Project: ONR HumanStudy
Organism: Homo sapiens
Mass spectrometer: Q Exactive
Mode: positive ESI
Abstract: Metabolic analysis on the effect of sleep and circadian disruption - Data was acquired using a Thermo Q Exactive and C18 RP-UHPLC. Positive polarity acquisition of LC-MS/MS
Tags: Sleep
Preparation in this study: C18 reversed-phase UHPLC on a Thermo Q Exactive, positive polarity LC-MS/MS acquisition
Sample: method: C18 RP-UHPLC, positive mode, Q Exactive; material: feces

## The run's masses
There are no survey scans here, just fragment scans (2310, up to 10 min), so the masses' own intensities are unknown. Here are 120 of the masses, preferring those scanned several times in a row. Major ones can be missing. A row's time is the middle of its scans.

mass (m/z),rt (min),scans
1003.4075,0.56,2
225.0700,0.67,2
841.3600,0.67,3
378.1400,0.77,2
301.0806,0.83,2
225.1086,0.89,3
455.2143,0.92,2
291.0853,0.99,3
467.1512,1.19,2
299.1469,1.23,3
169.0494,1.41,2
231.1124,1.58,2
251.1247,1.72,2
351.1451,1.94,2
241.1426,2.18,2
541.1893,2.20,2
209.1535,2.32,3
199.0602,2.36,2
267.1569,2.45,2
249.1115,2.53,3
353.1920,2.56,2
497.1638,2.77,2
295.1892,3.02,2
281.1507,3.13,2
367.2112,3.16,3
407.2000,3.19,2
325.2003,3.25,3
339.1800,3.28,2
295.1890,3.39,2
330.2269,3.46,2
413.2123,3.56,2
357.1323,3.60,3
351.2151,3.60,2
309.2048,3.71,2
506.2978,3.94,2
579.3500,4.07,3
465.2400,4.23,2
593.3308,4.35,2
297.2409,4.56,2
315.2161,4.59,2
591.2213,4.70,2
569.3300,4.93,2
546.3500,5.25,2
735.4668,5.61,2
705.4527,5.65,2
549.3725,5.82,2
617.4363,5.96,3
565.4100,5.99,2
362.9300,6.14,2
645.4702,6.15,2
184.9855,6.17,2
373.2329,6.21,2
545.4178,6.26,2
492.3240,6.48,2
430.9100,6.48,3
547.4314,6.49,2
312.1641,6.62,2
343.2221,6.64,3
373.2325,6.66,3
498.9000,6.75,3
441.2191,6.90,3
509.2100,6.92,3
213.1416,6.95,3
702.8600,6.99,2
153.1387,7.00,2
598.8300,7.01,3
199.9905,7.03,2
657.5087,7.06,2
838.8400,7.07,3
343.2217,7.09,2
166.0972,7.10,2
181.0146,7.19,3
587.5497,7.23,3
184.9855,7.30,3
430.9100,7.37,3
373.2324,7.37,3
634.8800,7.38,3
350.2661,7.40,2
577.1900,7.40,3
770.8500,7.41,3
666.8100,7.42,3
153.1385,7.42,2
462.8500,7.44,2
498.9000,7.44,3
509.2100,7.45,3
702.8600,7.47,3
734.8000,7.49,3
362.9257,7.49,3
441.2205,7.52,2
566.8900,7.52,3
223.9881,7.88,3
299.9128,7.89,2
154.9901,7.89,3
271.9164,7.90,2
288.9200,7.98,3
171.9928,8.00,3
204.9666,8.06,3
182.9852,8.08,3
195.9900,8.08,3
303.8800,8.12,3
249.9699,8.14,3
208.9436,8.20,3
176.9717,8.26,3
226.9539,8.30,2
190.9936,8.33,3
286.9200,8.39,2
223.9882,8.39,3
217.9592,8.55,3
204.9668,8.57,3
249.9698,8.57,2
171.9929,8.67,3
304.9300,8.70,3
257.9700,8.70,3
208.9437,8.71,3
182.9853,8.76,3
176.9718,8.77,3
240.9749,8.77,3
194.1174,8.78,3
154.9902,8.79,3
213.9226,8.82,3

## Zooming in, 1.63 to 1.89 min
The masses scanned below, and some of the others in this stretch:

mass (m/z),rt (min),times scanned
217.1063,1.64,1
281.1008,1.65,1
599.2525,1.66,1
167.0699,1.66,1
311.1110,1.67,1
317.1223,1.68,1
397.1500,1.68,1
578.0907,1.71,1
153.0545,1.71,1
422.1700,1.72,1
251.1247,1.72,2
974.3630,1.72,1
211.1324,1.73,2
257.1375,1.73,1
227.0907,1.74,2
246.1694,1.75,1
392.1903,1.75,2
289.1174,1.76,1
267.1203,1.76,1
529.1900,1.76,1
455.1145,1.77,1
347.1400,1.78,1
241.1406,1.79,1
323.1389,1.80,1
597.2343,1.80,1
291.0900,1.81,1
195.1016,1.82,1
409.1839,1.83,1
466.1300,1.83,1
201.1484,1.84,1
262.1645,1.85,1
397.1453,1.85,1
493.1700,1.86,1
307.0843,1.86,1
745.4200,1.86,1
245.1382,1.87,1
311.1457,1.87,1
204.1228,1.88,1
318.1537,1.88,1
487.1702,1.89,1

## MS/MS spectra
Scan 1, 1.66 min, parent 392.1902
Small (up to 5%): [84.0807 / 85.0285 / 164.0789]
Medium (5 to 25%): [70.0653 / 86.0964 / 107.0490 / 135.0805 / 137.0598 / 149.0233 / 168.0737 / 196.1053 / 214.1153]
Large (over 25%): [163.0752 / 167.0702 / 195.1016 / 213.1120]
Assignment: The ion is C17H30NO9+.
Fragment ions: 213.1120 = C11H17O4+ | 195.1016 = C11H15O3+ | 167.0702 = C9H11O3+ | 163.0752 = C10H11O2+ | 149.0233 = C8H5O3+ | 137.0598 = C8H9O2+ | 135.0805 = C9H11O+ | 107.0490 = C7H7O+ | 85.0285 = C4H5O2+

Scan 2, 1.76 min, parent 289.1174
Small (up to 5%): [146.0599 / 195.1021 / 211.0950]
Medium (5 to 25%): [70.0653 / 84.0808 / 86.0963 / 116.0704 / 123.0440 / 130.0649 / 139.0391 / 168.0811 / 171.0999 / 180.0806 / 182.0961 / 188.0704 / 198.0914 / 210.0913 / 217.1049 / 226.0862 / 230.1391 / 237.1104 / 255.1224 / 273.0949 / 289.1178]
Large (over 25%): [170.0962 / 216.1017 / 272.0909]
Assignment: [M+H]+ of C15H16N2O4; best candidate, uncertain: O=C(O)CCC1NC(C(=O)O)Cc2c1[nH]c1ccccc21. Likely class: Harmala alkaloids.
Possible structures for C15H16N2O4 [M+H]+ (probability): O=C(O)CCC1NC(C(=O)O)Cc2c1[nH]c1ccccc21 (0.55) | O=C(O)CCC1(C(=O)O)NCCc2c1[nH]c1ccccc21 (0.04) | other (0.41)
Fragment ions: 289.1178 = C15H17N2O4+ precursor | 272.0909 = C15H14NO4+ | 226.0862 = C14H12NO2+ | 216.1017 = C13H14NO2+ | 210.0913 = C14H12NO+ | 198.0914 = C13H12NO+ | 195.1021 = C11H15O3+ | 188.0704 = C11H10NO2+ | 182.0961 = C13H12N+ | 180.0806 = C13H10N+ | 170.0962 = C12H12N+ | 168.0811 = C12H10N+ | 146.0599 = C9H8NO+ | 139.0391 = C7H7O3+ | 130.0649 = C9H8N+ | 123.0440 = C7H7O2+ | 116.0704 = C5H10NO2+ | 86.0963 = C5H12N+ | 84.0808 = C5H10N+ | 70.0653 = C4H8N+

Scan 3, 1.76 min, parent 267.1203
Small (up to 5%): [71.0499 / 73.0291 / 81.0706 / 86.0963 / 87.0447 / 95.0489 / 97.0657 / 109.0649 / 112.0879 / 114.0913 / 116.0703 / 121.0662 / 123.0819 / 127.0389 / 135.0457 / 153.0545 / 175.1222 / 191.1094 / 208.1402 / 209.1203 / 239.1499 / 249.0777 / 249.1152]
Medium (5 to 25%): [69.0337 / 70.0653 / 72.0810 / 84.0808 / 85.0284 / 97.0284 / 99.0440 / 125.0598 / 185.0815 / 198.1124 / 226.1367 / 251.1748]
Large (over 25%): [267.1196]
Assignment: By mass alone: 116.0703 C5H10NO2+, 97.0657 C6H9O+, 87.0447 C4H7O2+, 86.0963 C5H12N+, 85.0284 C4H5O2+, 84.0808 C5H10N+, 81.0706 C6H9+, 73.0291 C3H5O2+, 72.0810 C4H10N+, 71.0499 C4H7O+, 70.0653 C4H8N+. No formula scored well. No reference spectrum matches.

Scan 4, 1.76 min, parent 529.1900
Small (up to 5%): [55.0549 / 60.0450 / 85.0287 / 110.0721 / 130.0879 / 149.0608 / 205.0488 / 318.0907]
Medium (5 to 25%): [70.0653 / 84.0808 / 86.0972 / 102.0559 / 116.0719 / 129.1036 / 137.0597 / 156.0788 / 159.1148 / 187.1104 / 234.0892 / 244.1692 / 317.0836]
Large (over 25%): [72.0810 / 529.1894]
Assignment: Tentative composition C27H23F2N8O2+.
Possible structures for C27H22F2N8O2 [M+H]+ (probability): O=C(Nc1cn2nc(-c3c(-c4ccc(F)cc4)ncn3CC(=O)N3CCCC3)ccc2n1)c1ccnc(F)c1 (0.21) | other (0.79)
Fragment ions: 529.1894 = C27H23F2N8O2+ precursor | 149.0608 = C9H9O2+ | 137.0597 = C8H9O2+ | 102.0559 = C4H8NO2+ | 86.0972 = C5H12N+ | 85.0287 = C4H5O2+ | 84.0808 = C5H10N+ | 72.0810 = C4H10N+ | 70.0653 = C4H8N+ | 60.0450 = C2H6NO+ | 55.0549 = C4H7+

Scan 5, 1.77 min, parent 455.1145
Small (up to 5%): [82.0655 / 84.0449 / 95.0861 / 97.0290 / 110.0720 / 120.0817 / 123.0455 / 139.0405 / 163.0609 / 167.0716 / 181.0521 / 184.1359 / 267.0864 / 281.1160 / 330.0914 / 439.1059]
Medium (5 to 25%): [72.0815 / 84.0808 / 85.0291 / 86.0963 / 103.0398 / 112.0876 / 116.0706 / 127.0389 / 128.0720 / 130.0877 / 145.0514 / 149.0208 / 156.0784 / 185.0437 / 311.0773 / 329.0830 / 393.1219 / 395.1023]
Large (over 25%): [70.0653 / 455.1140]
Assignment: By mass alone: 120.0817 C8H10N+, 116.0706 C5H10NO2+, 103.0398 C4H7O3+, 97.0290 C5H5O2+, 95.0861 C7H11+, 86.0963 C5H12N+, 85.0291 C4H5O2+, 84.0808 C5H10N+, 84.0449 C4H6NO+, 82.0655 C5H8N+, 72.0815 C4H10N+, 70.0653 C4H8N+. No formula scored well. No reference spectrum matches.

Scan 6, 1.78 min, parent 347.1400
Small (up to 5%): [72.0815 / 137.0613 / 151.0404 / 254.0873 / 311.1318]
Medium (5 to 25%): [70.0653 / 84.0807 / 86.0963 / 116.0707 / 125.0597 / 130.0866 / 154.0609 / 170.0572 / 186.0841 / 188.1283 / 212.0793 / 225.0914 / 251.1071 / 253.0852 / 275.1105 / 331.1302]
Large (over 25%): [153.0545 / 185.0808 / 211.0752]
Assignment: By mass alone: 130.0866 C6H12NO2+, 116.0707 C5H10NO2+, 86.0963 C5H12N+, 84.0807 C5H10N+, 70.0653 C4H8N+. No formula scored well. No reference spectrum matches.

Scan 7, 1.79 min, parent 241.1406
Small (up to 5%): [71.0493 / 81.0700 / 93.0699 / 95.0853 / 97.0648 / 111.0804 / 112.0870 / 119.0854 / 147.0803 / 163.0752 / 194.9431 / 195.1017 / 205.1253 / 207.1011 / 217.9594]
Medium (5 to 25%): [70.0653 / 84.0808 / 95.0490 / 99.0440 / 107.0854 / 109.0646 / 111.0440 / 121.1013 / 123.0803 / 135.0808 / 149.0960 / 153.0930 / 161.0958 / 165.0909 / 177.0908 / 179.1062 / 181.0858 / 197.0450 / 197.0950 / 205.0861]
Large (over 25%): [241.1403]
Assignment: By mass alone: 84.0808 C5H10N+, 70.0653 C4H8N+. No formula scored well. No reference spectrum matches.

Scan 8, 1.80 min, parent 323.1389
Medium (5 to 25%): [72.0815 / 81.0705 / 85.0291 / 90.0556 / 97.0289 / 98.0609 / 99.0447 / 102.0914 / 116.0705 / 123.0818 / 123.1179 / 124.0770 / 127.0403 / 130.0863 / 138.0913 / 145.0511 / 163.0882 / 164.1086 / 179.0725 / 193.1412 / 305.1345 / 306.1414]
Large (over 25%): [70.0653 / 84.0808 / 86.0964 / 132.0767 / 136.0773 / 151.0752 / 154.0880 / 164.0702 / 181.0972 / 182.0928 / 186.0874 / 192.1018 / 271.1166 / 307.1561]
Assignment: By mass alone: 123.1179 C9H15+, 116.0705 C5H10NO2+, 99.0447 C5H7O2+, 98.0609 C5H8NO+, 97.0289 C5H5O2+, 90.0556 C3H8NO2+, 86.0964 C5H12N+, 85.0291 C4H5O2+, 84.0808 C5H10N+, 81.0705 C6H9+, 72.0815 C4H10N+, 70.0653 C4H8N+. No formula scored well. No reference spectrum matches.

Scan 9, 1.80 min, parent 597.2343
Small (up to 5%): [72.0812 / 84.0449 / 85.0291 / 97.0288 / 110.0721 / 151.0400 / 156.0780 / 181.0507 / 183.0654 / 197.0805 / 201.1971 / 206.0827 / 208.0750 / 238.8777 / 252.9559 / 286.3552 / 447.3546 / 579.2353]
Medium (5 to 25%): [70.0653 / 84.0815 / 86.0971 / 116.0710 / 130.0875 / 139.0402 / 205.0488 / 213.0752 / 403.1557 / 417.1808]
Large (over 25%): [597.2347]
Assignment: By mass alone: 116.0710 C5H10NO2+, 97.0288 C5H5O2+, 86.0971 C5H12N+, 85.0291 C4H5O2+, 84.0815 C5H10N+, 84.0449 C4H6NO+, 72.0812 C4H10N+, 70.0653 C4H8N+. No formula scored well. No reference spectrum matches.

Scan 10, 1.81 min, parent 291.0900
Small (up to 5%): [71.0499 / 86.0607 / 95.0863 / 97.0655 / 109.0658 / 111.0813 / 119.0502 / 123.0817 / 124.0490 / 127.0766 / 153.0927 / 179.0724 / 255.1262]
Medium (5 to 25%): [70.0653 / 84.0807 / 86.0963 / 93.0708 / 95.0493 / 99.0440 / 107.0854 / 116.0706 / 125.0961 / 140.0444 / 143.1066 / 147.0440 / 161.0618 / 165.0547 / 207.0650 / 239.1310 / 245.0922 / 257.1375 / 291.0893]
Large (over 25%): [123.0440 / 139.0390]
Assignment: By mass alone: 107.0854 C8H11+, 93.0708 C7H9+, 86.0963 C5H12N+, 84.0807 C5H10N+, 70.0653 C4H8N+. Formula candidates: C14H16N2O3P+ 0.09. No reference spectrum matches.

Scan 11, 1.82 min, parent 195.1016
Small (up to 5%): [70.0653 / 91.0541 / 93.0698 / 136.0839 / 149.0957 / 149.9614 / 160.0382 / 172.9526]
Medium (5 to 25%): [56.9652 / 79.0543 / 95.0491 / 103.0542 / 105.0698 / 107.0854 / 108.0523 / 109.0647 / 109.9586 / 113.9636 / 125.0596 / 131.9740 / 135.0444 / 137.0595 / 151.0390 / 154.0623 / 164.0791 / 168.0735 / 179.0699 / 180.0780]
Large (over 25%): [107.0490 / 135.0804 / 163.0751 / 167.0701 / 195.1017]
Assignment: The ion is C11H15O3+.
Possible structures for C11H14O3 [M+H]+ (probability): 2,6-Dimethoxy-4-(1-propenyl)phenol, CC=Cc1cc(OC)c(O)c(OC)c1 (0.15) | other (0.85)
Fragment ions: 195.1017 = C11H15O3+ precursor | 179.0699 = C10H11O3+ | 167.0701 = C9H11O3+ | 163.0751 = C10H11O2+ | 151.0390 = C8H7O3+ | 149.0957 = C10H13O+ | 137.0595 = C8H9O2+ | 135.0804 = C9H11O+ | 135.0444 = C8H7O2+ | 125.0596 = C7H9O2+ | 109.0647 = C7H9O+ | 107.0854 = C8H11+ | 107.0490 = C7H7O+ | 105.0698 = C8H9+ | 103.0542 = C8H7+ | 95.0491 = C6H7O+ | 93.0698 = C7H9+ | 91.0541 = C7H7+ | 79.0543 = C6H7+

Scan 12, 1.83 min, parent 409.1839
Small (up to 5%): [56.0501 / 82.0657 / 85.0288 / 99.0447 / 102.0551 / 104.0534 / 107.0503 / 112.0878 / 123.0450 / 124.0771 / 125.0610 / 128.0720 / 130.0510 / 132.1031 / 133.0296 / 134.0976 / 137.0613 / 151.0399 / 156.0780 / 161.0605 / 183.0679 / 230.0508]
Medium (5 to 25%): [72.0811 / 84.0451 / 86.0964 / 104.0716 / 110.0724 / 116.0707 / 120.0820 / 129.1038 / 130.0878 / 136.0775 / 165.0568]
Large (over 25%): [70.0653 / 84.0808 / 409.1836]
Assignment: By mass alone: 123.0450 C7H7O2+, 116.0707 C5H10NO2+, 104.0716 C4H10NO2+, 102.0551 C4H8NO2+, 99.0447 C5H7O2+, 86.0964 C5H12N+, 85.0288 C4H5O2+, 84.0808 C5H10N+, 84.0451 C4H6NO+, 82.0657 C5H8N+, 72.0811 C4H10N+, 70.0653 C4H8N+, 56.0501 C3H6N+. No formula scored well. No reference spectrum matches.

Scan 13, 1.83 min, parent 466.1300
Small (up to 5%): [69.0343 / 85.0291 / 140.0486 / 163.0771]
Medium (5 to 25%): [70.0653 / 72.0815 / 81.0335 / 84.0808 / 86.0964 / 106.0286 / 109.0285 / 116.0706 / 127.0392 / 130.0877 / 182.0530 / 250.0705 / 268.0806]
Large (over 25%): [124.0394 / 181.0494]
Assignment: C21H24NO11+; most likely C21H23NO11 as [M+H]+. No structure assigned. Likely class: Tannins.
Fragment ions: 268.0806 = C12H14NO6+ | 250.0705 = C12H12NO5+ | 181.0494 = C9H9O4+ | 140.0486 = C10H6N+ | 127.0392 = C6H7O3+ | 124.0394 = C6H6NO2+ | 116.0706 = C5H10NO2+ | 109.0285 = C6H5O2+ | 106.0286 = C6H4NO+ | 86.0964 = C5H12N+ | 85.0291 = C4H5O2+ | 84.0808 = C5H10N+ | 81.0335 = C5H5O+ | 72.0815 = C4H10N+ | 70.0653 = C4H8N+ | 69.0343 = C4H5O+

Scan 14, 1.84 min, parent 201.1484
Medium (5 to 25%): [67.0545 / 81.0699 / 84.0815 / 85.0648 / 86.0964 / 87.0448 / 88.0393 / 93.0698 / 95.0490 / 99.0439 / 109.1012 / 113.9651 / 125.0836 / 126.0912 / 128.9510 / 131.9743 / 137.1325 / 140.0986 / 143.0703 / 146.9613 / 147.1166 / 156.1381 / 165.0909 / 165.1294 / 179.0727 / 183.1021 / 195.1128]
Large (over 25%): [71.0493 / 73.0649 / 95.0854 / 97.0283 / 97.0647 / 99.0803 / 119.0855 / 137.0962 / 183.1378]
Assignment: C11H21O3+; most likely C11H20O3 as [M+H]+. No structure assigned.
Fragment ions: 183.1378 = C11H19O2+ | 147.1166 = C11H15+ | 143.0703 = C7H11O3+ | 137.1325 = C10H17+ | 137.0962 = C9H13O+ | 119.0855 = C9H11+ | 109.1012 = C8H13+ | 99.0803 = C6H11O+ | 99.0439 = C5H7O2+ | 97.0647 = C6H9O+ | 97.0283 = C5H5O2+ | 95.0854 = C7H11+ | 95.0490 = C6H7O+ | 93.0698 = C7H9+ | 87.0448 = C4H7O2+ | 85.0648 = C5H9O+ | 81.0699 = C6H9+ | 73.0649 = C4H9O+ | 71.0493 = C4H7O+ | 67.0545 = C5H7+

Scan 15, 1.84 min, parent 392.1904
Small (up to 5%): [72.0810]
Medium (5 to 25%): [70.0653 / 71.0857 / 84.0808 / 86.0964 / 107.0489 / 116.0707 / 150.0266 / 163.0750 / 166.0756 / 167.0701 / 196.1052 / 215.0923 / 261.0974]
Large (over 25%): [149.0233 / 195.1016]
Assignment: C17H30NO9+; most likely C17H26O9 as [M+NH4]+. No structure assigned.
Possible structures for C17H26O9 [M+NH4]+ (probability): CCC(O)c1cc(OC)c(OC2OC(CO)C(O)C(O)C2O)c(OC)c1 (0.26) | other (0.74)
Fragment ions: 261.0974 = C11H17O7+ | 215.0923 = C10H15O5+ | 195.1016 = C11H15O3+ | 167.0701 = C9H11O3+ | 163.0750 = C10H11O2+ | 149.0233 = C8H5O3+ | 107.0489 = C7H7O+ | 71.0857 = C5H11+

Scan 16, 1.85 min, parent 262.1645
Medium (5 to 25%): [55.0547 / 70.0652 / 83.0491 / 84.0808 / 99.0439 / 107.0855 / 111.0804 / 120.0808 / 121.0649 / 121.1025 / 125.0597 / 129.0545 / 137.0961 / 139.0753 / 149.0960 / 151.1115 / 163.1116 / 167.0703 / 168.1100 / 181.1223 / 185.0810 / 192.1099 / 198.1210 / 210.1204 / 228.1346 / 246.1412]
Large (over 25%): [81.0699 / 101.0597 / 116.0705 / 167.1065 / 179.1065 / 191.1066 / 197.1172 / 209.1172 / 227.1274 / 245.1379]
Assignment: The ion is C12H24NO5+.
Fragment ions: 245.1379 = C12H21O5+ | 227.1274 = C12H19O4+ | 209.1172 = C12H17O3+ | 197.1172 = C11H17O3+ | 191.1066 = C12H15O2+ | 185.0810 = C9H13O4+ | 181.1223 = C11H17O2+ | 179.1065 = C11H15O2+ | 167.1065 = C10H15O2+ | 167.0703 = C9H11O3+ | 163.1116 = C11H15O+ | 151.1115 = C10H15O+ | 149.0960 = C10H13O+ | 139.0753 = C8H11O2+ | 137.0961 = C9H13O+ | 129.0545 = C6H9O3+ | 125.0597 = C7H9O2+ | 121.0649 = C8H9O+ | 111.0804 = C7H11O+ | 107.0855 = C8H11+ | 101.0597 = C5H9O2+ | 99.0439 = C5H7O2+ | 83.0491 = C5H7O+ | 81.0699 = C6H9+ | 55.0547 = C4H7+

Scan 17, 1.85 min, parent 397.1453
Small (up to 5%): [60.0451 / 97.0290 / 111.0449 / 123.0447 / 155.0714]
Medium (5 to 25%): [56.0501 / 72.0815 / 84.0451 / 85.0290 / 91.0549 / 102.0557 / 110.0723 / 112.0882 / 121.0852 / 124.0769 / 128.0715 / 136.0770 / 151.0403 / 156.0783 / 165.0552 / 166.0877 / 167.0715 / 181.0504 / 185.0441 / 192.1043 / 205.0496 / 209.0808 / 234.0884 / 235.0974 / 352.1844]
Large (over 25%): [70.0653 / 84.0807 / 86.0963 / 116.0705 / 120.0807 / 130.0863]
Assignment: By mass alone: 128.0715 C6H10NO2+, 120.0807 C8H10N+, 116.0705 C5H10NO2+, 102.0557 C4H8NO2+, 91.0549 C7H7+, 86.0963 C5H12N+, 85.0290 C4H5O2+, 84.0807 C5H10N+, 84.0451 C4H6NO+, 72.0815 C4H10N+, 70.0653 C4H8N+, 56.0501 C3H6N+. Formula candidates: C14H25N2O11+ 0.20. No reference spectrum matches.

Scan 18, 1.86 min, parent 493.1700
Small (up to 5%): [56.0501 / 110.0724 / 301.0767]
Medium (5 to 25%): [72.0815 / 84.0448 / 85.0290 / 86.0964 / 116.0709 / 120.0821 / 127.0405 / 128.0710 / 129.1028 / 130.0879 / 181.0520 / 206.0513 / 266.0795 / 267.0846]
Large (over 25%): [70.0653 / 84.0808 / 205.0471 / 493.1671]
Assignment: By mass alone: 129.1028 C6H13N2O+, 128.0710 C6H10NO2+, 116.0709 C5H10NO2+, 86.0964 C5H12N+, 85.0290 C4H5O2+, 84.0808 C5H10N+, 84.0448 C4H6NO+, 72.0815 C4H10N+, 70.0653 C4H8N+, 56.0501 C3H6N+. No formula scored well. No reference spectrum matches.

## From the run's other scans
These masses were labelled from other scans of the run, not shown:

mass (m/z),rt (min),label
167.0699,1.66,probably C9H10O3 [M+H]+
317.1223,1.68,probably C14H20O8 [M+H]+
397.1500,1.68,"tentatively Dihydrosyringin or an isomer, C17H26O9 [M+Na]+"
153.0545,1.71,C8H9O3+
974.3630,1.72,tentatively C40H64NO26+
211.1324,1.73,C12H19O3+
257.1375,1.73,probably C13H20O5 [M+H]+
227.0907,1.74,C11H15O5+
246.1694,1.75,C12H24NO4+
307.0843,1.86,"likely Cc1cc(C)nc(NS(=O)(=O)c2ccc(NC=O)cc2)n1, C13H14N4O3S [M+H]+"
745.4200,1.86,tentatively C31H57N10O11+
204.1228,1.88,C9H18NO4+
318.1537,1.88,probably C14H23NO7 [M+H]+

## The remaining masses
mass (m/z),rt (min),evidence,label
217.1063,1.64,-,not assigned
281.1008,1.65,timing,probably [M+H-2H2O]+ of the molecule that gives 317.1223 (C14H20O8)
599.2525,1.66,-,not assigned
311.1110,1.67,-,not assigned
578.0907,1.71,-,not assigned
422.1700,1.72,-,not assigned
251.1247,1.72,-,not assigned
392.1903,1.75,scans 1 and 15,probably C17H26O9 [M+NH4]+
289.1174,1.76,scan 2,"tentatively O=C(O)CCC1NC(C(=O)O)Cc2c1[nH]c1ccccc21, C15H16N2O4 [M+H]+"
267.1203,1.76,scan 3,not assigned
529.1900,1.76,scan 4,tentatively C27H23F2N8O2+
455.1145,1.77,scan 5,not assigned
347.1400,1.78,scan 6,not assigned
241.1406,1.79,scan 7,not assigned
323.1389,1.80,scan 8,not assigned
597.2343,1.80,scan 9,not assigned
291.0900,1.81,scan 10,not assigned
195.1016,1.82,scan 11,C11H15O3+
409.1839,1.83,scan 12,not assigned
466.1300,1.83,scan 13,probably C21H23NO11 [M+H]+
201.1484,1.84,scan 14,probably C11H20O3 [M+H]+
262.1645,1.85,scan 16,C12H24NO5+
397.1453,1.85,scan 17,not assigned
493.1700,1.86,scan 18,not assigned
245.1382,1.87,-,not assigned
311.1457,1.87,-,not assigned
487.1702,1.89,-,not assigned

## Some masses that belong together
- At 1.68 min, 2 masses probably come from one molecule, C14H20O8: 317.1223 [M+H]+ and 281.1008 [M+H-2H2O]+.